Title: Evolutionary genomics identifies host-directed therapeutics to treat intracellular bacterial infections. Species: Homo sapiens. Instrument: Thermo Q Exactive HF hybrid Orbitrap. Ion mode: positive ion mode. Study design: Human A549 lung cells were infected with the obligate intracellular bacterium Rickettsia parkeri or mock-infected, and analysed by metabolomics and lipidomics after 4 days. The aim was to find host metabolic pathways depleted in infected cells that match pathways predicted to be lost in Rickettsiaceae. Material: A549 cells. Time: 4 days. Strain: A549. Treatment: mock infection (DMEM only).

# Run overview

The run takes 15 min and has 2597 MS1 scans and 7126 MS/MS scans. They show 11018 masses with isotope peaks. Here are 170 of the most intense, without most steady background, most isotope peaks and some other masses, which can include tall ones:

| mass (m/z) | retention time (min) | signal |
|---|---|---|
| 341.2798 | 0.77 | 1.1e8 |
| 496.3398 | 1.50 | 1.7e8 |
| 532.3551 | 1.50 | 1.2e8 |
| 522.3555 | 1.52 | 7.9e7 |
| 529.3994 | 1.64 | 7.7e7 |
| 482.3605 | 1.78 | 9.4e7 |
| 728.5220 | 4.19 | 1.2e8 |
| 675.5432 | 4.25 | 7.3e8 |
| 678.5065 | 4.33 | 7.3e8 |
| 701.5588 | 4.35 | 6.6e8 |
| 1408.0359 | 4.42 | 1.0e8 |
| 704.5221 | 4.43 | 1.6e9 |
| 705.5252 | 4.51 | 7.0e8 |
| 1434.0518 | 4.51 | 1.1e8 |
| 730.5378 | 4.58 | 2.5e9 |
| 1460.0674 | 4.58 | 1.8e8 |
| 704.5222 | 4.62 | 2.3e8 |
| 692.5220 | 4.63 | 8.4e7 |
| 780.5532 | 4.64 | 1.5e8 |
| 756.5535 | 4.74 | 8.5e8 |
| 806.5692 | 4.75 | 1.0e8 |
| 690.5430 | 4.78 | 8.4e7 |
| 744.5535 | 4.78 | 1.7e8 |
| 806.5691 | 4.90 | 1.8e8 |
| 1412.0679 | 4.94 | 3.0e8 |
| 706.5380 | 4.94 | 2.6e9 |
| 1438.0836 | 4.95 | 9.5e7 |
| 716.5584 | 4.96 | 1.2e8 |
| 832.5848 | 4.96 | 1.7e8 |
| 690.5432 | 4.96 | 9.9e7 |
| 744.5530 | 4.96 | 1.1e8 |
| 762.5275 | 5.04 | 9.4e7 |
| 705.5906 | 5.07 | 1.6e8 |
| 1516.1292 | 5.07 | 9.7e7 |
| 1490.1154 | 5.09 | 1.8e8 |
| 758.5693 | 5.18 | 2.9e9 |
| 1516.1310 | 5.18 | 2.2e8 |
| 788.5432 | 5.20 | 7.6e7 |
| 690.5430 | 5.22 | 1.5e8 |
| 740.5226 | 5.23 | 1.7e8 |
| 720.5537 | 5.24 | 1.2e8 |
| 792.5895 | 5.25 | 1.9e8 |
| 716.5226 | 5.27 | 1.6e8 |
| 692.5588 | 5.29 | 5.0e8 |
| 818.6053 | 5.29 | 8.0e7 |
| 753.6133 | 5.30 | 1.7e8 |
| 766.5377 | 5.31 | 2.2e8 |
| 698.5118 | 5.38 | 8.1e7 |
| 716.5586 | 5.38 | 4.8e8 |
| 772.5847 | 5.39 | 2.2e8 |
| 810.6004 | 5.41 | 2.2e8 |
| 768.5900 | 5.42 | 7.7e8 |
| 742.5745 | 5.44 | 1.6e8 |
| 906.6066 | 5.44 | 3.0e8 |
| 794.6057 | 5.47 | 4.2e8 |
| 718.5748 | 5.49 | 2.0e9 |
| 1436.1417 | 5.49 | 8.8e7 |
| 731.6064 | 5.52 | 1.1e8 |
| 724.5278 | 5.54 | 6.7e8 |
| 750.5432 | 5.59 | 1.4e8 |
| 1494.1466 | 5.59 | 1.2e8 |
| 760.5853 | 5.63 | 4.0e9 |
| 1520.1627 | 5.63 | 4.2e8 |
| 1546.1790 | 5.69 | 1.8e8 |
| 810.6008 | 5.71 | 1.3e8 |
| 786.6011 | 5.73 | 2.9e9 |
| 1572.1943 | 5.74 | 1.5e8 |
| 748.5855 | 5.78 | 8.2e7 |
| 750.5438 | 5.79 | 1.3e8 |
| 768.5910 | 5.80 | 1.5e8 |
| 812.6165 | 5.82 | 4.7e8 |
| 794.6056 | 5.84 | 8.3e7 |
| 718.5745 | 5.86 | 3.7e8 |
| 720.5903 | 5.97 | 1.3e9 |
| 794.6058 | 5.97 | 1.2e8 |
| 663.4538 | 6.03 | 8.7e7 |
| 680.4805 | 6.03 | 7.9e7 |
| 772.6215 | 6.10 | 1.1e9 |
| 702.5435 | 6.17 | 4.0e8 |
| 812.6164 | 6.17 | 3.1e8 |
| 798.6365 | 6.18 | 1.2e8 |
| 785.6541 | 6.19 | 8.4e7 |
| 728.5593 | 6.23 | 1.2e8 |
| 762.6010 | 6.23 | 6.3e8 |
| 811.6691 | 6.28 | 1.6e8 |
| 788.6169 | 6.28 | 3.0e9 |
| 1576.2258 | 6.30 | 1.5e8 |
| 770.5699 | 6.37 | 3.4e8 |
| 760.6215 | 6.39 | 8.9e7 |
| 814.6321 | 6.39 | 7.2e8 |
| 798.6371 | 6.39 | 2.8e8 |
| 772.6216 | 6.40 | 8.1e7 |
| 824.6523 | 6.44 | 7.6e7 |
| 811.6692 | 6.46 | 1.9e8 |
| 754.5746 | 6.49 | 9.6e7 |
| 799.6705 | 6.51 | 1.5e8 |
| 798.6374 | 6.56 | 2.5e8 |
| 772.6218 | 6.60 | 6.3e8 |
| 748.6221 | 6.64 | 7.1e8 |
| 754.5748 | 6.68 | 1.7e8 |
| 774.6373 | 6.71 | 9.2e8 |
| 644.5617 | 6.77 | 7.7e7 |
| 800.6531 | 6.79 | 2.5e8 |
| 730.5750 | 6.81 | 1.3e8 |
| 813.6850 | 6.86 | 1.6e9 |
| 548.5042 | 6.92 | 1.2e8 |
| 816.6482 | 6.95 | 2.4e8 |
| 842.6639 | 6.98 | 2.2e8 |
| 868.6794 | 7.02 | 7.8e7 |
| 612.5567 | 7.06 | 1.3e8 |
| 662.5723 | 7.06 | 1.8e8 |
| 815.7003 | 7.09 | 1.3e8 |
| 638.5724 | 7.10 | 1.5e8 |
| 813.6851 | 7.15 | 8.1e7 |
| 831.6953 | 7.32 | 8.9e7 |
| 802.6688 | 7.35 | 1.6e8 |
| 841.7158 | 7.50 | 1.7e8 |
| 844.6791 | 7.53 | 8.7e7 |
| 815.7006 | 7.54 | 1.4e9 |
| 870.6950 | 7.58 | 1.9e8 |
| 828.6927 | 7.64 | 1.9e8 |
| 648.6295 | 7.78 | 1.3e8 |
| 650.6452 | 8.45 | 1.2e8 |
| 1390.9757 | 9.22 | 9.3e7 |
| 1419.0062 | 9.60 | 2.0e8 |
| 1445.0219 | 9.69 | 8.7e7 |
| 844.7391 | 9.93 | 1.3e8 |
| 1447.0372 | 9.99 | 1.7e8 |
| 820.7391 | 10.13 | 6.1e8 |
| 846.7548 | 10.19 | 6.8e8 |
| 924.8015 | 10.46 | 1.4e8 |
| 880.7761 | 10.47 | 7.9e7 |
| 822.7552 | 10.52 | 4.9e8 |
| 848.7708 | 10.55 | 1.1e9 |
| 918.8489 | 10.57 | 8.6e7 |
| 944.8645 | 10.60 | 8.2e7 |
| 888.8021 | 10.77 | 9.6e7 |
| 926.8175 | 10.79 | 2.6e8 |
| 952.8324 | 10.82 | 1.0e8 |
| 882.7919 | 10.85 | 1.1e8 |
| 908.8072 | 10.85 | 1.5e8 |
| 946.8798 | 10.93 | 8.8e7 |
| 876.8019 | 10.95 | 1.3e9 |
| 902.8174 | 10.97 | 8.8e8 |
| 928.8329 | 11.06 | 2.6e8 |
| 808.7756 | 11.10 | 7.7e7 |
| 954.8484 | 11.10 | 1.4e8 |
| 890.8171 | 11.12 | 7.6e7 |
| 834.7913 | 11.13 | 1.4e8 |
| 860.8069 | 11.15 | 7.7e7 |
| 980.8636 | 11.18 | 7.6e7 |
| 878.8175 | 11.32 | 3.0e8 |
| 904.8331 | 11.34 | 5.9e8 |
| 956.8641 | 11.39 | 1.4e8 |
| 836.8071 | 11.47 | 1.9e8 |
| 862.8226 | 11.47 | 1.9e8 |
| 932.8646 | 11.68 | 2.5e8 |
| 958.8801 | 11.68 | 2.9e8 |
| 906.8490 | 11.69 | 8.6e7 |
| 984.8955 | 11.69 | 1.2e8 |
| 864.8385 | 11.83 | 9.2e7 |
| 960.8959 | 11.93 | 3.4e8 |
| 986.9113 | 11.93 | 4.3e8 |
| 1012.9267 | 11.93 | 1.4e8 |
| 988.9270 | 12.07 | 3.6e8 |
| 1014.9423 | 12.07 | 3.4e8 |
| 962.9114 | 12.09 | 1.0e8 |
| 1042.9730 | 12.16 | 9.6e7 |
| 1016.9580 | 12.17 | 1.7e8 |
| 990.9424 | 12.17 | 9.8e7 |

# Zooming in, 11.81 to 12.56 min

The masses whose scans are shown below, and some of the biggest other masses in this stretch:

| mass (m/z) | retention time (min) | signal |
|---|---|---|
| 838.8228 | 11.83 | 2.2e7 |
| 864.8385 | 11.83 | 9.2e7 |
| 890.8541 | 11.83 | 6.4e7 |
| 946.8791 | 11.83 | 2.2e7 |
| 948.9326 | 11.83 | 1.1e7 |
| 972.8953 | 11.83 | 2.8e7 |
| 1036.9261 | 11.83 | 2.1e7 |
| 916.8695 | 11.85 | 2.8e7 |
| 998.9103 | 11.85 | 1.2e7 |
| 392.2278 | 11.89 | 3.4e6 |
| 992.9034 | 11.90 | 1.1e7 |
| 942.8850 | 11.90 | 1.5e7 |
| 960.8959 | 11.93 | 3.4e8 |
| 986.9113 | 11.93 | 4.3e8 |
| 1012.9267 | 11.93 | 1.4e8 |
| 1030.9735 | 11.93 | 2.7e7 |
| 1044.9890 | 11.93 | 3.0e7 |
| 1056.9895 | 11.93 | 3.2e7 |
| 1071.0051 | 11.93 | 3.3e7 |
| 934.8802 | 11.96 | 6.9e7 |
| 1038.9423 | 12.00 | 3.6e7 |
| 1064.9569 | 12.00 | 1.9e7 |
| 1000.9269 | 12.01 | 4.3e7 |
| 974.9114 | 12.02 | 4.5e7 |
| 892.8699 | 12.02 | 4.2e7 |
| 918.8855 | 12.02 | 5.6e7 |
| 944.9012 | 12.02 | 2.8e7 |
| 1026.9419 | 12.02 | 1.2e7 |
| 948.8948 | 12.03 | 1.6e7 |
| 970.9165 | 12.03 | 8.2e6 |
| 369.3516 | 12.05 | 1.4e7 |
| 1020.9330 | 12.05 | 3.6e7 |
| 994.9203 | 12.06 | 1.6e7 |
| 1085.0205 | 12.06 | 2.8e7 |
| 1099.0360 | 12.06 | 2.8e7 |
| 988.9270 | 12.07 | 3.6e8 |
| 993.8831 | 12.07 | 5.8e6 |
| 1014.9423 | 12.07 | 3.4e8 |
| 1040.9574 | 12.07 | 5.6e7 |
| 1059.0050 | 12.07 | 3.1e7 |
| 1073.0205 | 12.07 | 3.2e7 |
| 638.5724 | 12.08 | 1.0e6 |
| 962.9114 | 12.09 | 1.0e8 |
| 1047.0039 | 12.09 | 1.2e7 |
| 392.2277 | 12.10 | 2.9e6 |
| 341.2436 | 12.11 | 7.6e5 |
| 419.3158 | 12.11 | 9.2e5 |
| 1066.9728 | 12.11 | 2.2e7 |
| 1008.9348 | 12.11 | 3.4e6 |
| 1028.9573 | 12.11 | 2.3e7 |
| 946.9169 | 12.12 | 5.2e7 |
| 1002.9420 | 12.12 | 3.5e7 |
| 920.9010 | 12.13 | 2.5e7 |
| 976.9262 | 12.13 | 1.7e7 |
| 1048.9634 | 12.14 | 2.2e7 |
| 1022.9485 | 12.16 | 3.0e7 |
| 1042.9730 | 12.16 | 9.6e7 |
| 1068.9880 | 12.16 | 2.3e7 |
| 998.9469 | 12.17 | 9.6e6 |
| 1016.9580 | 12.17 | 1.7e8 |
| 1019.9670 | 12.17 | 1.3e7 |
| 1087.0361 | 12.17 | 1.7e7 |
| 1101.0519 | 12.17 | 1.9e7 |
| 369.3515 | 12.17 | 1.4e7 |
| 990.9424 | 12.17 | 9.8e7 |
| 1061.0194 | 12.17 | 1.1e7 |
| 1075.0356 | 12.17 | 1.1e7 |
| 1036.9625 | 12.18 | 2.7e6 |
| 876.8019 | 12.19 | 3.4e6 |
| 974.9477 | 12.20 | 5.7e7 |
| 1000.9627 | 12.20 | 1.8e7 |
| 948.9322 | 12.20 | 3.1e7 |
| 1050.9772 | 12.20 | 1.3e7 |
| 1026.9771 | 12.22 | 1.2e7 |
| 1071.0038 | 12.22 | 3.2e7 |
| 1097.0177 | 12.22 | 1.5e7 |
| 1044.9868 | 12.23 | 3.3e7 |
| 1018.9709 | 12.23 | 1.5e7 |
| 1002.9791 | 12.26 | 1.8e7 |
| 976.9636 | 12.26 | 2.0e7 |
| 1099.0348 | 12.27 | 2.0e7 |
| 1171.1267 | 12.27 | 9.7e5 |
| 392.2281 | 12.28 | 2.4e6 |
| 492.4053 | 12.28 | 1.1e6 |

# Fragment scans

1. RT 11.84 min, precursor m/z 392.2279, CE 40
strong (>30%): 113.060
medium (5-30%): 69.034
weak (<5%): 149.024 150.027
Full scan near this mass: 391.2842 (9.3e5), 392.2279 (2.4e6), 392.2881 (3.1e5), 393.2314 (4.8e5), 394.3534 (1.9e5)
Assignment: Likely formula C18H30O8 ([M+NH4]+, ion C18H34NO8+). (p = 0.98).
Structure candidates for C18H30O8 [M+NH4]+, most likely first:
  C=C(C)C(=O)OCCOCCOCCOCCOCCOC(=O)C(=C)C: 53%
  none of these: 47%

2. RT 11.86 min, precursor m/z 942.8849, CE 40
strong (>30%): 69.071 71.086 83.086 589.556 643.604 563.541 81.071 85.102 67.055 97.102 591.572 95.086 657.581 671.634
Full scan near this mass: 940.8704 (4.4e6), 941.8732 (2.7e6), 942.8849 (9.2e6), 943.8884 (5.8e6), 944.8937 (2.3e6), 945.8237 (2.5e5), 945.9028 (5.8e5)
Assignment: Ion formula C61H116NO5+; adduct and structure open. Another ion of the same compound would help confirm this. (p = 0.97)

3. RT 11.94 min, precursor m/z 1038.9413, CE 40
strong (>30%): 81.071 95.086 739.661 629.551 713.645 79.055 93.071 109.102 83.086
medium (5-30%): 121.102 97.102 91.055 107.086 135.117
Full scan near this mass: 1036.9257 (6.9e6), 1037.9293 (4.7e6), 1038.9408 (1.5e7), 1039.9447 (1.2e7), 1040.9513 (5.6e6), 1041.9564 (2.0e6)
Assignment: Likely formula C67H120O6 ([M+NH4]+, ion C67H124NO6+). (p = 0.97)

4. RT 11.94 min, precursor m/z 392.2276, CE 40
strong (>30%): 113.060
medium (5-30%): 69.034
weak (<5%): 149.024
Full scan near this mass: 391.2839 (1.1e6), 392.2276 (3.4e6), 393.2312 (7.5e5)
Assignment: Likely formula C18H30O8 ([M+NH4]+, ion C18H34NO8+). (p = 0.98).
Structure candidates for C18H30O8 [M+NH4]+, most likely first:
  C=C(C)C(=O)OCCOCCOCCOCCOCCOC(=O)C(=C)C: 53%
  none of these: 47%

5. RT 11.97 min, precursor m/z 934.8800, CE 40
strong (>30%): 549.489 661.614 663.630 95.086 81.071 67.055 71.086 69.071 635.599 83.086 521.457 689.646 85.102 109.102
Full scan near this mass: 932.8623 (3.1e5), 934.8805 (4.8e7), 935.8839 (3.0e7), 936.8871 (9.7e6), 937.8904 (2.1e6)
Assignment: triacylglycerol; TG 56:1; C59H112O6; [M+NH4]+. Only the total of carbons and double bonds is known.

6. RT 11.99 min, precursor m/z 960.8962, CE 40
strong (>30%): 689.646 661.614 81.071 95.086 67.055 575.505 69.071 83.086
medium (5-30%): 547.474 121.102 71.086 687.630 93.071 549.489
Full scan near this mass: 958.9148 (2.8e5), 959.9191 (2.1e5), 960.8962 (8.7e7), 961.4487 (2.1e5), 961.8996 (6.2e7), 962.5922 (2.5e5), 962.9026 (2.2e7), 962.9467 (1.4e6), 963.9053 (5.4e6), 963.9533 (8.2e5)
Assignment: triacylglycerol; TG 58:2; C61H114O6; [M+NH4]+.

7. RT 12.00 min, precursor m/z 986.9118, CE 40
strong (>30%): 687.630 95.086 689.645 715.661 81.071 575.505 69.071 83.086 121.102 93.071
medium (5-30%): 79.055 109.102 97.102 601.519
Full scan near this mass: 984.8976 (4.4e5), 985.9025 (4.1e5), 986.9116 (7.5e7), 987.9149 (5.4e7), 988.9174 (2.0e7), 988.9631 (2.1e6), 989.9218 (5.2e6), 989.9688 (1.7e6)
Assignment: Level 3: TG 60:3 | C63H116O6 | [M+NH4]+.

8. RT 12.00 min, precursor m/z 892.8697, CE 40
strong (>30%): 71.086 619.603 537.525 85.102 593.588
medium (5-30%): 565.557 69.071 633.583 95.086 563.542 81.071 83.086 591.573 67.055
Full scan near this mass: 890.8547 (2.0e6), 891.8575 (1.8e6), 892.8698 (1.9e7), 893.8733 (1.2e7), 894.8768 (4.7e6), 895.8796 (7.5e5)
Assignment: Ion formula probably C57H114NO5+.

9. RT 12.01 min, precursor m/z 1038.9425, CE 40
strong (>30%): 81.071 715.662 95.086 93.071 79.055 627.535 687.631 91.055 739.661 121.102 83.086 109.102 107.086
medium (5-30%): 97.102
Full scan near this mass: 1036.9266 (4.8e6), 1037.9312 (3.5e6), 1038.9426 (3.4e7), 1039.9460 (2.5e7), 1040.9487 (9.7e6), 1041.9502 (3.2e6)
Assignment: Ion formula probably C67H124NO6+.

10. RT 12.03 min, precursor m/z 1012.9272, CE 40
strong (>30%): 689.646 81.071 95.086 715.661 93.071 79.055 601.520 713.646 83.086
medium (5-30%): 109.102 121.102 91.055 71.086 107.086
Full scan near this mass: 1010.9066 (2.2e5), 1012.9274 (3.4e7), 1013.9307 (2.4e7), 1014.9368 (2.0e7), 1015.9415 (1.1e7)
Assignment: Level 3: TG 62:4 | C65H118O6 | [M+NH4]+.

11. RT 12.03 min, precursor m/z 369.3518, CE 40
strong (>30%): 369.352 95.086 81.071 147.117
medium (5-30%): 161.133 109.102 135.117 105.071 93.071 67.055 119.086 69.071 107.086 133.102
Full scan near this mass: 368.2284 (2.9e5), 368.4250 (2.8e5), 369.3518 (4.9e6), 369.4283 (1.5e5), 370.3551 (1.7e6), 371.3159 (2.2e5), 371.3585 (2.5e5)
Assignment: Ion formula C27H45+; adduct and structure open. (p = 1.00).
Structure candidates, most likely first:
  Cholestan-3-One, CC(C)CCCC(C)C1CCC2C3CCC4CC(=O)CCC4(C)C3CCC12C as [M+H-H2O]+: 18%
  5-beta-cholestan-3-beta,6-beta-diol, CC(C)CCCC(C)C1CCC2C3CC(O)C4CC(O)CCC4(C)C3CCC12C as [M+H-2H2O]+: 7%
  5beta-cholestane-3alpha,7alpha-diol, CC(C)CCCC(C)C1CCC2C3C(O)CC4CC(O)CCC4(C)C3CCC12C as [M+H-2H2O]+: 6%
  5alpha-Hydroxycholesterol, CC(C)CCCC(C)C1CCC2C3CCC4(O)CC(O)CCC4(C)C3CCC12C as [M+H-2H2O]+: 6%
  CC(C)CCCC(C)C1CCC2C3CCC4CC(O)CC(O)C4(C)C3CCC12C as [M+H-2H2O]+: 5%
  none of these: 58%

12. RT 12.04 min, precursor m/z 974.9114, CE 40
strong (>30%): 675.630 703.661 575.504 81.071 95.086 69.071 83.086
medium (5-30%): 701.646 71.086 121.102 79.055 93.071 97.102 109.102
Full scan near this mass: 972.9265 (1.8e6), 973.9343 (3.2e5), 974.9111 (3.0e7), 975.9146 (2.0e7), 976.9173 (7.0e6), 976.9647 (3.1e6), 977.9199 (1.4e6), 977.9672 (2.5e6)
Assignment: triacylglycerol; TG 59:2; C62H116O6; [M+NH4]+.

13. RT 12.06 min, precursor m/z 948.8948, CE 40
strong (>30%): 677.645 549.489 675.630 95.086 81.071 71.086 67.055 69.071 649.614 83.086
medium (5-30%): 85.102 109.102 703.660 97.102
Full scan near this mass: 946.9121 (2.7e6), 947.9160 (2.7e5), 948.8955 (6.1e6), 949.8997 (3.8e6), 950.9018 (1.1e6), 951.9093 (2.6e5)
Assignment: Ion formula C60H118NO6+; adduct and structure open. (p = 0.98) Likely class: Glycerolipids.

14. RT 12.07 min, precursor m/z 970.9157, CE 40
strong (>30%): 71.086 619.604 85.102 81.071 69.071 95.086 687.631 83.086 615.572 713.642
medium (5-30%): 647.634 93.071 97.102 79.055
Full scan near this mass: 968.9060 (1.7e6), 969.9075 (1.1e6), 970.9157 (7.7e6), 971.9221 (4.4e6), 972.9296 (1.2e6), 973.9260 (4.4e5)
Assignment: Ion formula C63H120NO5+; adduct and structure open. Another ion of the same compound would help confirm this. (p = 0.94)

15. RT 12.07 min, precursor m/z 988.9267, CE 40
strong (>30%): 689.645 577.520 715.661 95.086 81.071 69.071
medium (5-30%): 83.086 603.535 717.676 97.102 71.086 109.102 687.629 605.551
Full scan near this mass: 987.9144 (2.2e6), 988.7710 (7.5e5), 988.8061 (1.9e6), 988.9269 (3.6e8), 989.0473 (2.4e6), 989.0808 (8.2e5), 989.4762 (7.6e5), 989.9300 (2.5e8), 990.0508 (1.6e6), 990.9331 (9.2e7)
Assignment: Level 3: TG 60:2 | C63H118O6 | [M+NH4]+.

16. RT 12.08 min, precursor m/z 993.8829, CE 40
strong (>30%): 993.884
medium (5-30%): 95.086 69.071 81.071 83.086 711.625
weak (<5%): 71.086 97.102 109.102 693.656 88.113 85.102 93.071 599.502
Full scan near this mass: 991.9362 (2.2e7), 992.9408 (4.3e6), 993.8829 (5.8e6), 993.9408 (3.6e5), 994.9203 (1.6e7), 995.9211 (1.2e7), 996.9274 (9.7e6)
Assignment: Appears at about the same time as scan 15, and together they fit one molecule, C63H118O6, as [M+NH4]+ there and [M+Na]+ here. That would make the ion C63H118NaO6+.

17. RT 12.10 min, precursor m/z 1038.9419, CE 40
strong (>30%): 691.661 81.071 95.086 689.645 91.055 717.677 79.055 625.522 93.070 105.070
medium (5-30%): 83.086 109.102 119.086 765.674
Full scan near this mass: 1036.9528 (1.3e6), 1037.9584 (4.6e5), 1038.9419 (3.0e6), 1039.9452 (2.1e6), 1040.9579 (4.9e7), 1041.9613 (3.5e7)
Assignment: Ion formula C65H125NNaO6+; adduct and structure open. Another ion of the same compound would help confirm this. (p = 0.91)

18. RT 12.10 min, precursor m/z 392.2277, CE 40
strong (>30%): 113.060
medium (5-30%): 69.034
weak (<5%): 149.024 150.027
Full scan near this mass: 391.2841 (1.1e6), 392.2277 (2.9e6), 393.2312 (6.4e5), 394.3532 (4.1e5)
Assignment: Likely formula C18H30O8 ([M+NH4]+, ion C18H34NO8+). (p = 0.98).
Structure candidates for C18H30O8 [M+NH4]+, most likely first:
  C=C(C)C(=O)OCCOCCOCCOCCOCCOC(=O)C(=C)C: 53%
  none of these: 47%

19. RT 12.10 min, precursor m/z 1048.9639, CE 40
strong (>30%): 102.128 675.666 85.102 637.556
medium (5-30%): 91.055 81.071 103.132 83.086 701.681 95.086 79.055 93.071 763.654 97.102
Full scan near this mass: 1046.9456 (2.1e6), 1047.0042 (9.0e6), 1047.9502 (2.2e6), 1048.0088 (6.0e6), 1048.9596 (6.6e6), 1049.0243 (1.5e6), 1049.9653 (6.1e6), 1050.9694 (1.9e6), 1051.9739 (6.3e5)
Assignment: Ion formula C69H126NO5+; adduct and structure open. (p = 0.93) Likely class: Glycerolipids.

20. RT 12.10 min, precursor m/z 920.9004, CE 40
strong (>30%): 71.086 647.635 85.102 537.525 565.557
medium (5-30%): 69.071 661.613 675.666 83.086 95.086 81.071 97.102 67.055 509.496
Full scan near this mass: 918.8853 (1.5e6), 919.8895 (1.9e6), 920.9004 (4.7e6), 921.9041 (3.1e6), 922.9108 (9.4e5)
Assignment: Likely formula C59H114O5 ([M+NH4]+, ion C59H118NO5+). (p = 0.98)

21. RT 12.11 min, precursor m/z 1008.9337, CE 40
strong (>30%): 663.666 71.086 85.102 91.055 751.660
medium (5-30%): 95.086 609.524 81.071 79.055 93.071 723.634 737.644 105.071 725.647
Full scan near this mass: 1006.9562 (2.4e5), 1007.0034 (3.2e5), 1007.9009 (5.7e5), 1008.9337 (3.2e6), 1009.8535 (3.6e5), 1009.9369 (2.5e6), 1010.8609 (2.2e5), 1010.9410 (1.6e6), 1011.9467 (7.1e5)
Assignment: By mass alone: 95.086 C7H11+, 91.055 C7H7+, 85.102 C6H13+, 81.071 C6H9+, 71.086 C5H11+.

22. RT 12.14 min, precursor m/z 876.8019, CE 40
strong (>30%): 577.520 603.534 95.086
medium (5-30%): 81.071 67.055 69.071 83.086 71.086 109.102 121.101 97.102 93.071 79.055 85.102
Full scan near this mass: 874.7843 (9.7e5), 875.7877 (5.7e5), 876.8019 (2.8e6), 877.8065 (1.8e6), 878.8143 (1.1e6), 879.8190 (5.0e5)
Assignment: Ion formula C55H106NO6+; adduct and structure open. (p = 1.00)

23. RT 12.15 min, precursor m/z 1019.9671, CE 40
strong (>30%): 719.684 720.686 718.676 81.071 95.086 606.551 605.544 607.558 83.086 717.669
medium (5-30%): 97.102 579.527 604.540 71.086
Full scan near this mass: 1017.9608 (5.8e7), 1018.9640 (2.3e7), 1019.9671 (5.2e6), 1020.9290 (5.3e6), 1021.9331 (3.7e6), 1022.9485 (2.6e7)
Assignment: Ion formula C64H127N2O6+; adduct and structure open. Another ion of the same compound would help confirm this. (p = 0.91)

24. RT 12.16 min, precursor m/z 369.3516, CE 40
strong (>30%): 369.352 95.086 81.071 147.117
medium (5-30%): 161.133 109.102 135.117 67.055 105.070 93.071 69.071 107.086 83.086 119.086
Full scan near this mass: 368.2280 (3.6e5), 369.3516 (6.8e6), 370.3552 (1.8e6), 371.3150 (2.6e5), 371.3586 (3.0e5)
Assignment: By mass alone: 109.102 C8H13+, 105.070 C8H9+, 95.086 C7H11+, 81.071 C6H9+, 67.055 C5H7+.

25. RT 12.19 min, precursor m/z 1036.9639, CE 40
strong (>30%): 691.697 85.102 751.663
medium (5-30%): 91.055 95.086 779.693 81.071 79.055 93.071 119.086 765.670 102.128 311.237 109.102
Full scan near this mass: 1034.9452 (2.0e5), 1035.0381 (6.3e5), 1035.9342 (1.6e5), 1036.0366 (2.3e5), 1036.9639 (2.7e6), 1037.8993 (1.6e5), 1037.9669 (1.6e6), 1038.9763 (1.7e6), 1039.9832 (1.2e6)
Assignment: By mass alone: 95.086 C7H11+, 91.055 C7H7+, 85.102 C6H13+, 81.071 C6H9+, 79.055 C6H7+.

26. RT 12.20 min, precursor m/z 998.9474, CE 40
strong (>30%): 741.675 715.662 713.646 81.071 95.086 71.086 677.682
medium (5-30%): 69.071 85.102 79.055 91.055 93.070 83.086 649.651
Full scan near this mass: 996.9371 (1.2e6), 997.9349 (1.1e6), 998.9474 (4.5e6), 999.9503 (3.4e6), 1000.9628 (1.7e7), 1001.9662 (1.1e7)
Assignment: Ion formula probably C63H125NNaO5+. Another ion of the same compound would help confirm this. (p = 0.55)

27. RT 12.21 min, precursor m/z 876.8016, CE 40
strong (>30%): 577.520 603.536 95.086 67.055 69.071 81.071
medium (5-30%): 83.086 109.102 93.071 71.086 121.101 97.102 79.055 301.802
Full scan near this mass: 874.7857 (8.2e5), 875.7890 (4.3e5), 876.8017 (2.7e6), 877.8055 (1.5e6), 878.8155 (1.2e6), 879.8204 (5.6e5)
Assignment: triacylglycerol; TG 52:2; C55H102O6; [M+NH4]+. Only the total of carbons and double bonds is known.

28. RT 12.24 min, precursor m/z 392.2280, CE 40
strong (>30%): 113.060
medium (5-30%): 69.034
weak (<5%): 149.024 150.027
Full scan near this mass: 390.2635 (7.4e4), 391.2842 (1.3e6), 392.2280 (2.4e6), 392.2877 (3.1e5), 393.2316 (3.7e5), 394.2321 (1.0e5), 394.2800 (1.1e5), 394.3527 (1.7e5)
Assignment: Likely formula C18H30O8 ([M+NH4]+, ion C18H34NO8+). (p = 0.98).
Structure candidates for C18H30O8 [M+NH4]+, most likely first:
  C=C(C)C(=O)OCCOCCOCCOCCOCCOC(=O)C(=C)C: 53%
  none of these: 47%

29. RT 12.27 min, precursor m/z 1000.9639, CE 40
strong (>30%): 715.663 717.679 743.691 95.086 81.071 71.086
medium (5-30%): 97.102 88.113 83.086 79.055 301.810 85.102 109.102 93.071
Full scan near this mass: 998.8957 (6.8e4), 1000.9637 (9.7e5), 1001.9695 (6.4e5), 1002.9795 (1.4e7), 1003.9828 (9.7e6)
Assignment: Ion formula C65H126NO5+; adduct and structure open. (p = 0.92)

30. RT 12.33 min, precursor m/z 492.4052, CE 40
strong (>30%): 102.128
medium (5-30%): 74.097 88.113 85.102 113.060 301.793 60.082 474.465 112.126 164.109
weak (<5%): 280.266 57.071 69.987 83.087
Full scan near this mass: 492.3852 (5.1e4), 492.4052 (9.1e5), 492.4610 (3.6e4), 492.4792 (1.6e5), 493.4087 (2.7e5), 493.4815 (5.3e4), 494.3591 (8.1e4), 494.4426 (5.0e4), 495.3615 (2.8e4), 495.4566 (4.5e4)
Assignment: Ion formula probably C30H54NO4+. (p = 0.74)

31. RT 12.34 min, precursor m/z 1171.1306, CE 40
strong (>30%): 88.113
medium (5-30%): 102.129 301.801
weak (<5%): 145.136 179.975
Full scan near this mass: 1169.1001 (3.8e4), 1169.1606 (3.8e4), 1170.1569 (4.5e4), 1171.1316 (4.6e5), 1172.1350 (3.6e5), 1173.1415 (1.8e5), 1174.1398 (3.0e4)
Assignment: By mass alone: 102.129 C6H16N+, 88.113 C5H14N+.

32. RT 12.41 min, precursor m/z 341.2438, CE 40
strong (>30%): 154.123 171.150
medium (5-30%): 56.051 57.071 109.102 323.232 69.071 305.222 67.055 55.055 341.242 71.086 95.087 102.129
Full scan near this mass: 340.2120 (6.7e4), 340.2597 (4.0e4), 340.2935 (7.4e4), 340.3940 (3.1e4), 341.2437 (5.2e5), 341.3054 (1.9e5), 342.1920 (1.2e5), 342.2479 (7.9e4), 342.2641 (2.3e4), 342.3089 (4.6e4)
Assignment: Ion formula C18H33N2O4+; adduct and structure open. (p = 0.95)

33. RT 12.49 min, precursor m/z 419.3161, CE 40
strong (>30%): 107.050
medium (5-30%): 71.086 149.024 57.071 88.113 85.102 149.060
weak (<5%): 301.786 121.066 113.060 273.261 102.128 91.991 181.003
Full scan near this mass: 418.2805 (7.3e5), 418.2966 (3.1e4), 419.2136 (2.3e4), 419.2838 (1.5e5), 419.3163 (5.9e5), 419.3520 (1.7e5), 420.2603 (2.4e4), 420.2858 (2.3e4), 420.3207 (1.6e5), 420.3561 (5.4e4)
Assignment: Likely formula C26H42O4 ([M+H]+, ion C26H43O4+). (p = 0.96)

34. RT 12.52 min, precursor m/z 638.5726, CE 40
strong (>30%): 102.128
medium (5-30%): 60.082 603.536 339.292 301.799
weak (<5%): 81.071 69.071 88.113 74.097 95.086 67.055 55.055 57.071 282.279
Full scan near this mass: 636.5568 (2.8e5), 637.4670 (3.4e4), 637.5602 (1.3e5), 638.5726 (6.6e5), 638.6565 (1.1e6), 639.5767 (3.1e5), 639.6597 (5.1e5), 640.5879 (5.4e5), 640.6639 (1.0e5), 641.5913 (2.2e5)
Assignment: Ion formula C39H76NO5+; adduct and structure open. (p = 1.00) Likely class: Glycerolipids.

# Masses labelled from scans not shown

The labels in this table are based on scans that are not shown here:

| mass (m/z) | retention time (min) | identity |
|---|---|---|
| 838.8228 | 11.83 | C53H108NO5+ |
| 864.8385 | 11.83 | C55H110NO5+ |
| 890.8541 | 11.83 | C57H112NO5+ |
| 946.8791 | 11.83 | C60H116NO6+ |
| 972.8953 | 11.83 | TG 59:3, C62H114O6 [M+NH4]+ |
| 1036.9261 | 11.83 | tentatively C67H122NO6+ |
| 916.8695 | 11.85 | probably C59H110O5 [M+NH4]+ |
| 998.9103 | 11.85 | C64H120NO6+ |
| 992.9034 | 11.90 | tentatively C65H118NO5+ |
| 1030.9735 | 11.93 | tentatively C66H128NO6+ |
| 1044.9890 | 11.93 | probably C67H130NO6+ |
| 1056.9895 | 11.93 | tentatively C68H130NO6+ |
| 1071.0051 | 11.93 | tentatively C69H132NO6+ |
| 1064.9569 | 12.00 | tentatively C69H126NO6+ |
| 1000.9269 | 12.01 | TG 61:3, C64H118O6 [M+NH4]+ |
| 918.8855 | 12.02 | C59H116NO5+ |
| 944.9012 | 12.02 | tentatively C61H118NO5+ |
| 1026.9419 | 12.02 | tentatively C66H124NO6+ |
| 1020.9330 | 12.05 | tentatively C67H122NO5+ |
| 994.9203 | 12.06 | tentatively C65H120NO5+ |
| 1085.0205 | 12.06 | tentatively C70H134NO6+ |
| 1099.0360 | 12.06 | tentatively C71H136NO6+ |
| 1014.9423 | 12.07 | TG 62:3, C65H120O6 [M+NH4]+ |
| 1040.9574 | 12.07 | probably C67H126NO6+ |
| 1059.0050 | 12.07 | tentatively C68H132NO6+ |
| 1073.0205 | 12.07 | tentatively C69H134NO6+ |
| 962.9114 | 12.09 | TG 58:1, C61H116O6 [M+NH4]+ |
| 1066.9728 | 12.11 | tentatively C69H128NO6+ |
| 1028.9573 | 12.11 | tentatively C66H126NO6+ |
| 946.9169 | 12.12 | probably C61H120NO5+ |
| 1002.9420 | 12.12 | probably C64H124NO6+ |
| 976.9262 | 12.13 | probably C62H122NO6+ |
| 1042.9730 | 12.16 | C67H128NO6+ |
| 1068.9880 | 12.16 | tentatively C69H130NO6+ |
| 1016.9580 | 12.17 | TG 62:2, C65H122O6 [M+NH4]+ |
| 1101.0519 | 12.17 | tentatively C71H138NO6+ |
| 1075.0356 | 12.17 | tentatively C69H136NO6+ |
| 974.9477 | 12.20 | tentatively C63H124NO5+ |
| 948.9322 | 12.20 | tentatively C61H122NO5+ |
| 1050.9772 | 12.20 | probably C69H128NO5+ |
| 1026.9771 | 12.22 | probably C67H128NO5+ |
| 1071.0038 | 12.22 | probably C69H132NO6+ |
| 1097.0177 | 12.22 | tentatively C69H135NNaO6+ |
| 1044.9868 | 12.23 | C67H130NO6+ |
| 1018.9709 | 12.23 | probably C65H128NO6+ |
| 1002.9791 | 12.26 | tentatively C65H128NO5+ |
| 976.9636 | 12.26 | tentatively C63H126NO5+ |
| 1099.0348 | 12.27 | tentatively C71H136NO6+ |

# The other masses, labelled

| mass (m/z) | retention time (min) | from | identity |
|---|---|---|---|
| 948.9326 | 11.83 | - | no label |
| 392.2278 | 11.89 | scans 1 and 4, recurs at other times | probably C18H30O8 [M+NH4]+ (perhaps background, or a peak's tail) |
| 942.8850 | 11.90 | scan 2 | probably C61H116NO5+ |
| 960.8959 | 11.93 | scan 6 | TG 58:2, C61H114O6 [M+NH4]+ |
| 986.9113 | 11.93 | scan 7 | TG 60:3, C63H116O6 [M+NH4]+ |
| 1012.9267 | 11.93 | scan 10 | TG 62:4, C65H118O6 [M+NH4]+ |
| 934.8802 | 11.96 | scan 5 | TG 56:1, C59H112O6 [M+NH4]+ |
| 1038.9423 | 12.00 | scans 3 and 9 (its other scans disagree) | probably C67H120O6 [M+NH4]+ |
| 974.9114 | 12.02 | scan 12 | TG 59:2, C62H116O6 [M+NH4]+ |
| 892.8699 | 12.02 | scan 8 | tentatively C57H114NO5+ |
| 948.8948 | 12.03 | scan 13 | C60H118NO6+ |
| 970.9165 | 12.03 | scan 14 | probably C63H120NO5+ |
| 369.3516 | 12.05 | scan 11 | C27H45+ |
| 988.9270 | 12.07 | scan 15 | TG 60:2, C63H118O6 [M+NH4]+ |
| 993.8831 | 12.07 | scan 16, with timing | probably [M+Na]+ of the molecule that gives 988.9270 (TG 60:2) |
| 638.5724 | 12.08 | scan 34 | C39H76NO5+ |
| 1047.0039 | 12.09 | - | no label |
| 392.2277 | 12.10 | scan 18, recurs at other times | probably C18H30O8 [M+NH4]+ (perhaps background, or a peak's tail) |
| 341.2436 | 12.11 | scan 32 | C18H33N2O4+ |
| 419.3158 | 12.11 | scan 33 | probably C26H42O4 [M+H]+ |
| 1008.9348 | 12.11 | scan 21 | no label |
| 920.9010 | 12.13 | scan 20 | probably C59H114O5 [M+NH4]+ |
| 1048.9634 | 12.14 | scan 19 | C69H126NO5+ |
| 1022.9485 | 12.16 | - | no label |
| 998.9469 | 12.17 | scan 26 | tentatively C63H125NNaO5+ |
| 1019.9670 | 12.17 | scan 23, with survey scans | probably an isotope peak of 1016.9580, and not the ion that its scan alone suggests |
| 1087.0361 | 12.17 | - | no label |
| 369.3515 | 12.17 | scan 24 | no label |
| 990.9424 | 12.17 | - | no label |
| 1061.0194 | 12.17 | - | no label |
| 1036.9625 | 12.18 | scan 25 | no label |
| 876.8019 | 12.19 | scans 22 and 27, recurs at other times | TG 52:2, C55H102O6 [M+NH4]+ (perhaps background, or a peak's tail) |
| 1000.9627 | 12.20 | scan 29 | C65H126NO5+ |
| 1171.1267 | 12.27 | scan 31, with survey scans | probably an isotope peak of 1169.1154 |
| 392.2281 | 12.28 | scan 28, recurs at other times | probably C18H30O8 [M+NH4]+ (perhaps background, or a peak's tail) |
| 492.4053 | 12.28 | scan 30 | tentatively C30H54NO4+ |

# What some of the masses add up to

- At 12.07 min, 2 masses probably come from one molecule, TG 60:2 (C63H118O6): 988.9270 [M+NH4]+ and 993.8831 [M+Na]+.